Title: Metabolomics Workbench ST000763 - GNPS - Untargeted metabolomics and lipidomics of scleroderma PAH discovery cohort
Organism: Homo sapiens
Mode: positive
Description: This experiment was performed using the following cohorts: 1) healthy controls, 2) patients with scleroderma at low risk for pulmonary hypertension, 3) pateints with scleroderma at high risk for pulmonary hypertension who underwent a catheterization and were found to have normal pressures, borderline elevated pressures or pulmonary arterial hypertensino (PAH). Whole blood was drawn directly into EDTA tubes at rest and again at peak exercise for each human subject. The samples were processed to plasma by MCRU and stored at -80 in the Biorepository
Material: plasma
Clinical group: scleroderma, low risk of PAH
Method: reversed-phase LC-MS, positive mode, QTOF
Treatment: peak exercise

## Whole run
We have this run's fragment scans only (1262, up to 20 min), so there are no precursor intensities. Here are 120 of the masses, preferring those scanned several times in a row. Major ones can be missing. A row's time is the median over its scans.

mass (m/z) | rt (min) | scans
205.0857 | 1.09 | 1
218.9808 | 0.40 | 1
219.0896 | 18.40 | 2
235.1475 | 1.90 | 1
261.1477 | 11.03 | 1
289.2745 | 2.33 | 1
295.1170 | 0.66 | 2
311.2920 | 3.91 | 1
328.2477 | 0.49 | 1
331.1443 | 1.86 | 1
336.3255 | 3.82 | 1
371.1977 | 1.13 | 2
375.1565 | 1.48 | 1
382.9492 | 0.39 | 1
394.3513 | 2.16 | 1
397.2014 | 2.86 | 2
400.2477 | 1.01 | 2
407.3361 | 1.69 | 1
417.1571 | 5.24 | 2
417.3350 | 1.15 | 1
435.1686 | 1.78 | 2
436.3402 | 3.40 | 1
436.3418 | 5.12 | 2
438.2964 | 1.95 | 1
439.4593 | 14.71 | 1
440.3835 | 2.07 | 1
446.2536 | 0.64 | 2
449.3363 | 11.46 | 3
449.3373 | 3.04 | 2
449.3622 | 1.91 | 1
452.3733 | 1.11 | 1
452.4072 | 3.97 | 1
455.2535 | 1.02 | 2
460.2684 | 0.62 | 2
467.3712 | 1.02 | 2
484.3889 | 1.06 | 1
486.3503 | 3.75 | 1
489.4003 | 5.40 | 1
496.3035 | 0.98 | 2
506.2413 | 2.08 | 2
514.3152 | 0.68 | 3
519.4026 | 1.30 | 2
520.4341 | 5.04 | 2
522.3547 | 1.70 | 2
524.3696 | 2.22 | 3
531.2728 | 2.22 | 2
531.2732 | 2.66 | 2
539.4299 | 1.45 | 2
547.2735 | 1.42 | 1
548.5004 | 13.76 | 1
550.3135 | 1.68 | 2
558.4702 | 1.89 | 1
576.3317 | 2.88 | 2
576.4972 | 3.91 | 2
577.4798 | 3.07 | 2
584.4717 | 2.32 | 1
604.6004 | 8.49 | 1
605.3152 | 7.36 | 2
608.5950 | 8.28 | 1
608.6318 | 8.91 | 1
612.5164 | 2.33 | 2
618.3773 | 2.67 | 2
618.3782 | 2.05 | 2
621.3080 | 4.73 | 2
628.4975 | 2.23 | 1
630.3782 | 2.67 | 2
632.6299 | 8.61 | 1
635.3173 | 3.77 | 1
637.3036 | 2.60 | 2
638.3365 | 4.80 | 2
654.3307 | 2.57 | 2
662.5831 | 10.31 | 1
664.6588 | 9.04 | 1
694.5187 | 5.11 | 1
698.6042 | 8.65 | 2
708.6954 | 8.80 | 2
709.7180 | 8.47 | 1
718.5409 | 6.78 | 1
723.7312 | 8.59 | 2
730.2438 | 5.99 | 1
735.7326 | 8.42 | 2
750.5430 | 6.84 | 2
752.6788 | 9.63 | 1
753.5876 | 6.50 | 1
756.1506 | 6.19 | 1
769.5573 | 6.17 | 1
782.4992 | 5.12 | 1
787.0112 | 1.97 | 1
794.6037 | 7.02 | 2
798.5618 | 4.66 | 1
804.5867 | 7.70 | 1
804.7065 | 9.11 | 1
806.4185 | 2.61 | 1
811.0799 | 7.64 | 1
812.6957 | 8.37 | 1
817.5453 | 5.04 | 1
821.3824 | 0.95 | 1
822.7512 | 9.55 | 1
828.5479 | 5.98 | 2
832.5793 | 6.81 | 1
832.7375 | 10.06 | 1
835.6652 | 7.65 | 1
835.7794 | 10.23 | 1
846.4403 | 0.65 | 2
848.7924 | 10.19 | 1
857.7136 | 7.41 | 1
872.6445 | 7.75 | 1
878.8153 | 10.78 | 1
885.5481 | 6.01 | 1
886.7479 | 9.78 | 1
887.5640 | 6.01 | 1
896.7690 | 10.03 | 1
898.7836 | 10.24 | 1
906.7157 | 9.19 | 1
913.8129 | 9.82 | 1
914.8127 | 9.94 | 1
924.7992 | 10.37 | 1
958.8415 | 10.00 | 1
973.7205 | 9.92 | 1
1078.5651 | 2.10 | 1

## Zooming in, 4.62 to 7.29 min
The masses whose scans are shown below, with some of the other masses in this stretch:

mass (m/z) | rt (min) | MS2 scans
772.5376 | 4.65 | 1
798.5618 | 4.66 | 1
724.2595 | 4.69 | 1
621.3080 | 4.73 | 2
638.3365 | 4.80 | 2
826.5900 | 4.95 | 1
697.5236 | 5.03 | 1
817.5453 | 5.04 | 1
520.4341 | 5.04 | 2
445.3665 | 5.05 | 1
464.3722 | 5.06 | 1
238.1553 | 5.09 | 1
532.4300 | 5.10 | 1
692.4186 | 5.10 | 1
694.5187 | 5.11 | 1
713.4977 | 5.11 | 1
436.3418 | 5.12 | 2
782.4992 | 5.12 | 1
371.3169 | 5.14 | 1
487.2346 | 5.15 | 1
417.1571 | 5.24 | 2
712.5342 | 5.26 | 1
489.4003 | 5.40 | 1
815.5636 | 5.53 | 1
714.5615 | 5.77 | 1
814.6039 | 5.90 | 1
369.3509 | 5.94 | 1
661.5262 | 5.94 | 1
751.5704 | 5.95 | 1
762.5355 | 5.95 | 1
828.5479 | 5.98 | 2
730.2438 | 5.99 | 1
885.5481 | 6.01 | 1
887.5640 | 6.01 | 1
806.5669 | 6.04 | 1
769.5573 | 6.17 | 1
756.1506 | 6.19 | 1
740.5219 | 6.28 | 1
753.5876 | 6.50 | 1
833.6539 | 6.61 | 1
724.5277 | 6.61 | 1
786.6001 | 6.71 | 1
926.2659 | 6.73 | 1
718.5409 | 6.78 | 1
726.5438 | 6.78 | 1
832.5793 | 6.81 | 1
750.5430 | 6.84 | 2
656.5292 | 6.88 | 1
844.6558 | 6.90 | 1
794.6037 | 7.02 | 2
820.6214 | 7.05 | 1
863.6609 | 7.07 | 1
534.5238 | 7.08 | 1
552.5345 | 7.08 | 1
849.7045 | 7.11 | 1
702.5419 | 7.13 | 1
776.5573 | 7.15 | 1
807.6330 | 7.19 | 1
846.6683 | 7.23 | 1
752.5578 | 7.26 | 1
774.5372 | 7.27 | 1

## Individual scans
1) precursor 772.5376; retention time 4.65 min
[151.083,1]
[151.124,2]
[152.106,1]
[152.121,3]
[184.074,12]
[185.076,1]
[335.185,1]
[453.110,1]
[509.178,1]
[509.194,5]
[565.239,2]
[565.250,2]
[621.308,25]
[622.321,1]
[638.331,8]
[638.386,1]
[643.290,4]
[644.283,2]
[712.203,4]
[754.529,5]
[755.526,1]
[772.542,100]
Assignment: Neutral losses: H2O to 754.529. Low-mass fragments fit 151.124 C9H15N2+. No confident formula. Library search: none.

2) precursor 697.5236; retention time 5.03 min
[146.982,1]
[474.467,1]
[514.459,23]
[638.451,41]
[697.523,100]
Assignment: Lipid SM 32:1;O2 (C37H75N2O6P, [M+Na]+); chains and positions are not fixed.
Assigned peaks: 514.459 C32H61NNaO2+ loss of C5H14NO4P; 638.451 C34H66NNaO6P+ loss of C3H9N; 697.523 C37H75N2NaO6P+ (precursor)

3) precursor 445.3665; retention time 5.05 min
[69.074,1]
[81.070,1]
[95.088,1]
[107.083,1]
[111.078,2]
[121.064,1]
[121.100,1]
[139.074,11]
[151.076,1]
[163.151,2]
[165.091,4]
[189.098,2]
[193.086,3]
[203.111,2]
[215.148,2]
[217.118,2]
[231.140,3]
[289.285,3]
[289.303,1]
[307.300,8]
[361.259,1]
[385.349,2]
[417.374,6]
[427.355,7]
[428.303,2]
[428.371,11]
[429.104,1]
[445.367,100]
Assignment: Best ion formula, uncertain: C29H49O3+. This scan alone may not settle the call.

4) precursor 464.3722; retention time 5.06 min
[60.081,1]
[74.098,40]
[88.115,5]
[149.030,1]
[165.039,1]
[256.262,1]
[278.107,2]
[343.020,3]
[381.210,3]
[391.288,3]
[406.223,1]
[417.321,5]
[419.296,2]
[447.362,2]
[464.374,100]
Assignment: Best ion formula, uncertain: C28H50NO4+. This scan alone may not settle the call.

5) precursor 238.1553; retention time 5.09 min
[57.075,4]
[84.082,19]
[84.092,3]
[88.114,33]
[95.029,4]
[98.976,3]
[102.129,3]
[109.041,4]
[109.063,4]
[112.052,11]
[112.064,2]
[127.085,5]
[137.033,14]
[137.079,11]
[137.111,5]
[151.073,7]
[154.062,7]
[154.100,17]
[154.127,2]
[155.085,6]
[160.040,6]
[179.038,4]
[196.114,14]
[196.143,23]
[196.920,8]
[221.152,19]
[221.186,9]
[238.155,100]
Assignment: Best ion formula, uncertain: C12H20N3O2+. This scan alone may not settle the call.

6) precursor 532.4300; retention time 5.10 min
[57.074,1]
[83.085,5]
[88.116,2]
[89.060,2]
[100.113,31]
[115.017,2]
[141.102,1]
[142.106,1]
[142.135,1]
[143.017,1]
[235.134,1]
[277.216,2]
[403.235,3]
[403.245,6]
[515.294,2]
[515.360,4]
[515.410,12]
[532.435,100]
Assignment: Low-mass fragments fit 100.113 C6H14N+, 89.060 C4H9O2+, 83.085 C6H11+. No confident formula. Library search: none.

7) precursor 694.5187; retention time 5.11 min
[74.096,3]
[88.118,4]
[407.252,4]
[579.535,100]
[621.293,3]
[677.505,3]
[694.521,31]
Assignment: Ranked ion formulas (unconfirmed): C38H73NNaO8+ 0.15. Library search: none.

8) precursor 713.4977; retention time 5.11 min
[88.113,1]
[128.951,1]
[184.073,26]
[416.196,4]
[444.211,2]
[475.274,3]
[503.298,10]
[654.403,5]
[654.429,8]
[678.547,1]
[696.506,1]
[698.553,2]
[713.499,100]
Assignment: Comes out with scan 2, and the two masses fit one molecule, C37H75N2O6P, as [M+Na]+ there and [M+K]+ here. A weak lead: SM 32:1;O2, C37H75N2O6P, [M+K]+. Another ion of the same compound would help confirm this.
Assigned peaks: 88.113 C5H14N+; 416.196 C18H36KNO5P+; 654.429 C34H66KNO6P+ loss of C3H9N; 713.499 C37H75KN2O6P+ (precursor)

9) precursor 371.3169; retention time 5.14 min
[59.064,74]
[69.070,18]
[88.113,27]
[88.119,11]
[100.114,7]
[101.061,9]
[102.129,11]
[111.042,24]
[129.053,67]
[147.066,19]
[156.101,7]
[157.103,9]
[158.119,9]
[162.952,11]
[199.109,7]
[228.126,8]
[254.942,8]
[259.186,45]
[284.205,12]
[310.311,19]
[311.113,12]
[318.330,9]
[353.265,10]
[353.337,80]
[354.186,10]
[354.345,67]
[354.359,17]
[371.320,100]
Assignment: Best ion formula, uncertain: C22H43O4+. This scan alone may not settle the call.

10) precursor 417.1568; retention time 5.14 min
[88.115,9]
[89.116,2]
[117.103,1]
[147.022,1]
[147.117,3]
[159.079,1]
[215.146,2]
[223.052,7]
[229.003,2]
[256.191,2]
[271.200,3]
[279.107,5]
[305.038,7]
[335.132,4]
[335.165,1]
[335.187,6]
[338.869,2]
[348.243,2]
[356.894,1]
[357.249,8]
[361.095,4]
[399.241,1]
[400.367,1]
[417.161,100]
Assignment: Best ion formula, uncertain: C19H31O6P2+. This scan alone may not settle the call.

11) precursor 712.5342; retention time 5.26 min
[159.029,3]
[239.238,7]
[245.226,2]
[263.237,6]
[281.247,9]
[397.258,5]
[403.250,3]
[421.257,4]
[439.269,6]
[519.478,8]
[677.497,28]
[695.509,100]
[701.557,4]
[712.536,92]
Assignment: Neutral losses: NH3 to 695.509, H2O + NH3 to 677.497. Ranked ion formulas (unconfirmed): C40H74NO9+ 0.87. Top candidate: [M+NH4]+ of C40H70O9. If C40H74NO9+: peaks explained: 695.509 C40H71O9+, 677.497 C40H69O8+, 519.478 C34H63O3+, 439.269 C24H39O7+, 397.258 C22H37O6+, 281.247 C18H33O2+, 263.237 C18H31O+, 239.238 C16H31O+. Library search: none.

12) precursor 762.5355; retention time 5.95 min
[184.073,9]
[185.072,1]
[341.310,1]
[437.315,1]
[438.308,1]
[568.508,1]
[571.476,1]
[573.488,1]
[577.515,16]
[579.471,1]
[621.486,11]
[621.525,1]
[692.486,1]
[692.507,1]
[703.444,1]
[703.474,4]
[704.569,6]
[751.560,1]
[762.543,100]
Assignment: Best ion formula, uncertain: C42H78NNaO7P+. Another ion of the same compound would help confirm this.
Assigned peaks: 437.315 C24H47NaO3P+; 692.507 C40H71NO6P+; 762.543 C42H78NNaO7P+ (precursor)

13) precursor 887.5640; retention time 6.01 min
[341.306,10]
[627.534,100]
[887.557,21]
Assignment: Likely formula C47H83O13P ([M+H]+, ion C47H84O13P+). Class: Glycerophospholipids.
Assigned peaks: 341.306 C21H41O3+; 627.534 C41H71O4+; 887.557 C47H84O13P+ (precursor)

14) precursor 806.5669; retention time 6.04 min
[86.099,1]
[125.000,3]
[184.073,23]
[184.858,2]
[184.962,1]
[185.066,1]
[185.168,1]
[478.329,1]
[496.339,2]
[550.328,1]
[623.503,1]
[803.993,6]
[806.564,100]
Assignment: phosphatidylcholine; PC 38:6; C46H80NO8P; [M+H]+. Only the total of carbons and double bonds is known.
Assigned peaks: 125.000 C2H6O4P+; 184.073 C5H15NO4P+; 496.339 C24H51NO7P+; 806.564 C46H81NO8P+ (precursor)

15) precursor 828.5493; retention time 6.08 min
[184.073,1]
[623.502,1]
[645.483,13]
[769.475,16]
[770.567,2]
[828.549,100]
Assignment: Comes out with scan 14, and together they fit one molecule, C46H80NO8P, as [M+H]+ there and [M+Na]+ here. So this ion is probably C46H80NNaO8P+.
Assigned peaks: 769.475 C43H71NaO8P+ loss of C3H9N; 828.549 C46H80NNaO8P+ (precursor)

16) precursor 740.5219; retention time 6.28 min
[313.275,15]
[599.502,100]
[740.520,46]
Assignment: Composition C41H75NO8P+; not identified further. Class: Glycerophospholipids.
Assigned peaks: 313.275 C19H37O3+; 599.502 C39H67O4+ loss of C2H8NO4P; 740.520 C41H75NO8P+ (precursor)

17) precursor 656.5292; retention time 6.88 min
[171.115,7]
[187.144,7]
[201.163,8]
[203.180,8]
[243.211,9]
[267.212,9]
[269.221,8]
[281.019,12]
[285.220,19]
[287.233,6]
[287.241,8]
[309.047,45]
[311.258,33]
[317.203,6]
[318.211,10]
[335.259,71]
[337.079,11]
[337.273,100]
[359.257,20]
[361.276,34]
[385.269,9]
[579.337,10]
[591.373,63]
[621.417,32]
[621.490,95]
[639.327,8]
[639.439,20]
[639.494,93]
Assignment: Likely formula C41H66O5 ([M+NH4]+, ion C41H70NO5+). Class: Glycerolipids.
Assigned peaks: 203.180 C15H23+; 243.211 C18H27+; 267.212 C20H27+; 285.220 C20H29O+; 311.258 C19H35O3+; 335.259 C21H35O3+; 337.273 C21H37O3+; 359.257 C23H35O3+; 361.276 C23H37O3+; 621.490 C41H65O4+ loss of H2O + NH3

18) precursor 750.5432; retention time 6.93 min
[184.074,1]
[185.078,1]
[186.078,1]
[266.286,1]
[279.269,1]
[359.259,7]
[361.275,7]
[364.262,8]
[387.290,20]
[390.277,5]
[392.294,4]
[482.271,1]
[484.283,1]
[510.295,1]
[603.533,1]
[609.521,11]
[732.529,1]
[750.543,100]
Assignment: Composition C43H77NO7P+; not identified further. Class: Glycerophospholipids.
Assigned peaks: 184.074 C5H15NO4P+; 359.259 C23H35O3+; 361.275 C23H37O3+; 364.262 C18H39NO4P+; 387.290 C25H39O3+; 390.277 C20H41NO4P+; 482.271 C25H41NO6P+; 603.533 C39H71O4+ loss of C4H6NO3P; 732.529 C43H75NO6P+ loss of H2O; 750.543 C43H77NO7P+ (precursor)

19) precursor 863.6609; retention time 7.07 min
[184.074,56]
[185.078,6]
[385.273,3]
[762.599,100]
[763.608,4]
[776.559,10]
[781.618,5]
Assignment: Best ion formula, uncertain: C50H92N2O7P+.
Assigned peaks: 184.074 C5H15NO4P+; 762.599 C49H81NO3P+; 776.559 C45H79NO7P+ loss of C5H13N

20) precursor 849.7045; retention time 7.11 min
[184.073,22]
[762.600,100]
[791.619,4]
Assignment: Composition C47H98N2O8P+; not identified further.
Assigned peaks: 184.073 C5H15NO4P+; 762.600 C42H85NO8P+ loss of C5H13N

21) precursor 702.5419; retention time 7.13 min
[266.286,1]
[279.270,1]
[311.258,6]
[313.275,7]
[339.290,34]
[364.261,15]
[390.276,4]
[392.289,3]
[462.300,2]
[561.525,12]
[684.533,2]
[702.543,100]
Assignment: Likely formula C39H76NO7P ([M+H]+, ion C39H77NO7P+). Class: Glycerophospholipids.
Assigned peaks: 279.270 C19H35O+; 311.258 C19H35O3+; 313.275 C19H37O3+; 339.290 C21H39O3+; 364.261 C18H39NO4P+; 390.276 C20H41NO4P+; 462.300 C23H45NO6P+; 561.525 C37H69O3+ loss of C2H8NO4P; 684.533 C39H75NO6P+ loss of H2O; 702.543 C39H77NO7P+ (precursor)

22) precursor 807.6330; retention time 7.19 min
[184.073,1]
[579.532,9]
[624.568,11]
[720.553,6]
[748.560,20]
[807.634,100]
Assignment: Lipid SM 40:2;O2 (C45H89N2O6P, [M+Na]+); chains and positions are not fixed.
Assigned peaks: 748.560 C42H80NNaO6P+ loss of C3H9N; 807.634 C45H89N2NaO6P+ (precursor)

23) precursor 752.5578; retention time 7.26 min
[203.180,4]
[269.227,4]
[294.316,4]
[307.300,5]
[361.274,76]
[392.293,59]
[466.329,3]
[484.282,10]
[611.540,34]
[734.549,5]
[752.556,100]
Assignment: Lipid PE O-38:5 (C43H78NO7P, [M+H]+); chains and positions are not fixed.
Assigned peaks: 203.180 C15H23+; 269.227 C20H29+; 294.316 C20H40N+; 307.300 C21H39O+; 361.274 C23H37O3+; 484.282 C25H43NO6P+; 611.540 C41H71O3+ loss of C2H8NO4P; 734.549 C43H77NO6P+ loss of H2O; 752.556 C43H79NO7P+ (precursor)

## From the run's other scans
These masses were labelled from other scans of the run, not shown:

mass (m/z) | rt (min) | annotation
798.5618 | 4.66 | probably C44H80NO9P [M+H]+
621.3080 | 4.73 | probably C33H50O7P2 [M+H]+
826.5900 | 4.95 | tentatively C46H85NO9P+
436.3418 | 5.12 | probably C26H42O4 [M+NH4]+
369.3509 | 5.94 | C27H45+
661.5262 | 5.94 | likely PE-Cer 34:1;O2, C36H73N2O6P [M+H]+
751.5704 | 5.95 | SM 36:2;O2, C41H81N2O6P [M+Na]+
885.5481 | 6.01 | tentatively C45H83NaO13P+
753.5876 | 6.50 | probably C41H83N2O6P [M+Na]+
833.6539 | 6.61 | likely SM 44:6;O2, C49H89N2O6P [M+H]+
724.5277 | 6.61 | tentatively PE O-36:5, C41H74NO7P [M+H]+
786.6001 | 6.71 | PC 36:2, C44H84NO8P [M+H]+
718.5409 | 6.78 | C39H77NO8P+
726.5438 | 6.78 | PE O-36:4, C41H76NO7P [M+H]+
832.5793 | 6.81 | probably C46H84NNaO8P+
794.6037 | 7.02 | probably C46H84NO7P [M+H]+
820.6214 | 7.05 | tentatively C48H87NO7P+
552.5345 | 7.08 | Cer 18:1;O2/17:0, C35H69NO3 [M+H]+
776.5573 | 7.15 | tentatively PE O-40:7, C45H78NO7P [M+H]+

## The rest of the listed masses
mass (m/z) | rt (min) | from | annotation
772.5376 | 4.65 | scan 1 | no label
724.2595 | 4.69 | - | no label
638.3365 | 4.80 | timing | probably [M+NH4]+ of the molecule that gives 621.3080 (C33H50O7P2)
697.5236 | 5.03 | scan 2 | SM 32:1;O2, C37H75N2O6P [M+Na]+
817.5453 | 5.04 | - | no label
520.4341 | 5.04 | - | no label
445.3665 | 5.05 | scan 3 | tentatively C29H49O3+
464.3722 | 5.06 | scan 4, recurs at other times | tentatively C28H50NO4+ (perhaps background, or a peak's tail)
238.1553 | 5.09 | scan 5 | tentatively C12H20N3O2+
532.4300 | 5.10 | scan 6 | no label
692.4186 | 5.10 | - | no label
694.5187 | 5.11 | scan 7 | no label
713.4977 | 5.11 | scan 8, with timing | probably [M+K]+ of the molecule that gives 697.5236 (SM 32:1;O2)
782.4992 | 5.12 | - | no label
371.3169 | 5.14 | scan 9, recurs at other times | tentatively C22H43O4+ (perhaps background, or a peak's tail)
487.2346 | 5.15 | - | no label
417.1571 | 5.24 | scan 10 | tentatively C19H31O6P2+
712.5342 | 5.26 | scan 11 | no label
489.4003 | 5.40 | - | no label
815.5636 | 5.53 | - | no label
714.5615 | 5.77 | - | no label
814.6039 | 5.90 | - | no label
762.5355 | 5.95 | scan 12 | tentatively C42H78NNaO7P+
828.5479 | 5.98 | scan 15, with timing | probably [M+Na]+ of the molecule that gives 806.5669 (PC 38:6)
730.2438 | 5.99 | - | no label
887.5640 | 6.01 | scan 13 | probably C47H83O13P [M+H]+
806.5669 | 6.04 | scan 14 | PC 38:6, C46H80NO8P [M+H]+
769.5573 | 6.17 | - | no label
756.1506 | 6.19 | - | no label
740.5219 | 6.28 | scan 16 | C41H75NO8P+
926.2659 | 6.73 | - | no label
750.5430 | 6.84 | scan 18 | C43H77NO7P+
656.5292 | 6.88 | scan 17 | probably C41H66O5 [M+NH4]+
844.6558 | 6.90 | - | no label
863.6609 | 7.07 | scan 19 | tentatively C50H92N2O7P+
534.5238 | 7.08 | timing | probably [M+H-H2O]+ of the molecule that gives 552.5345 (Cer 18:1;O2/17:0)
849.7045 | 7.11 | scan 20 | C47H98N2O8P+
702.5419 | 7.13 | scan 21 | probably C39H76NO7P [M+H]+
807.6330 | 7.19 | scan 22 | SM 40:2;O2, C45H89N2O6P [M+Na]+
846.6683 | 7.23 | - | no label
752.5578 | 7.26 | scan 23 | PE O-38:5, C43H78NO7P [M+H]+
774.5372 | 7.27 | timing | probably [M+Na]+ of the molecule that gives 752.5578 (PE O-38:5)

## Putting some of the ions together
- At 4.73 min, 2 masses probably come from one molecule, C33H50O7P2: 621.3080 [M+H]+ and 638.3365 [M+NH4]+.
- At 5.03 min, 2 masses probably come from one molecule, SM 32:1;O2 (C37H75N2O6P): 697.5236 [M+Na]+ and 713.4977 [M+K]+.
- At 6.04 min, 2 masses probably come from one molecule, PC 38:6 (C46H80NO8P): 806.5669 [M+H]+ and 828.5479 [M+Na]+.
- At 7.08 min, 2 masses probably come from one molecule, Cer 18:1;O2/17:0 (C35H69NO3): 552.5345 [M+H]+ and 534.5238 [M+H-H2O]+.
- At 7.26 min, 2 masses probably come from one molecule, PE O-38:5 (C43H78NO7P): 752.5578 [M+H]+ and 774.5372 [M+Na]+.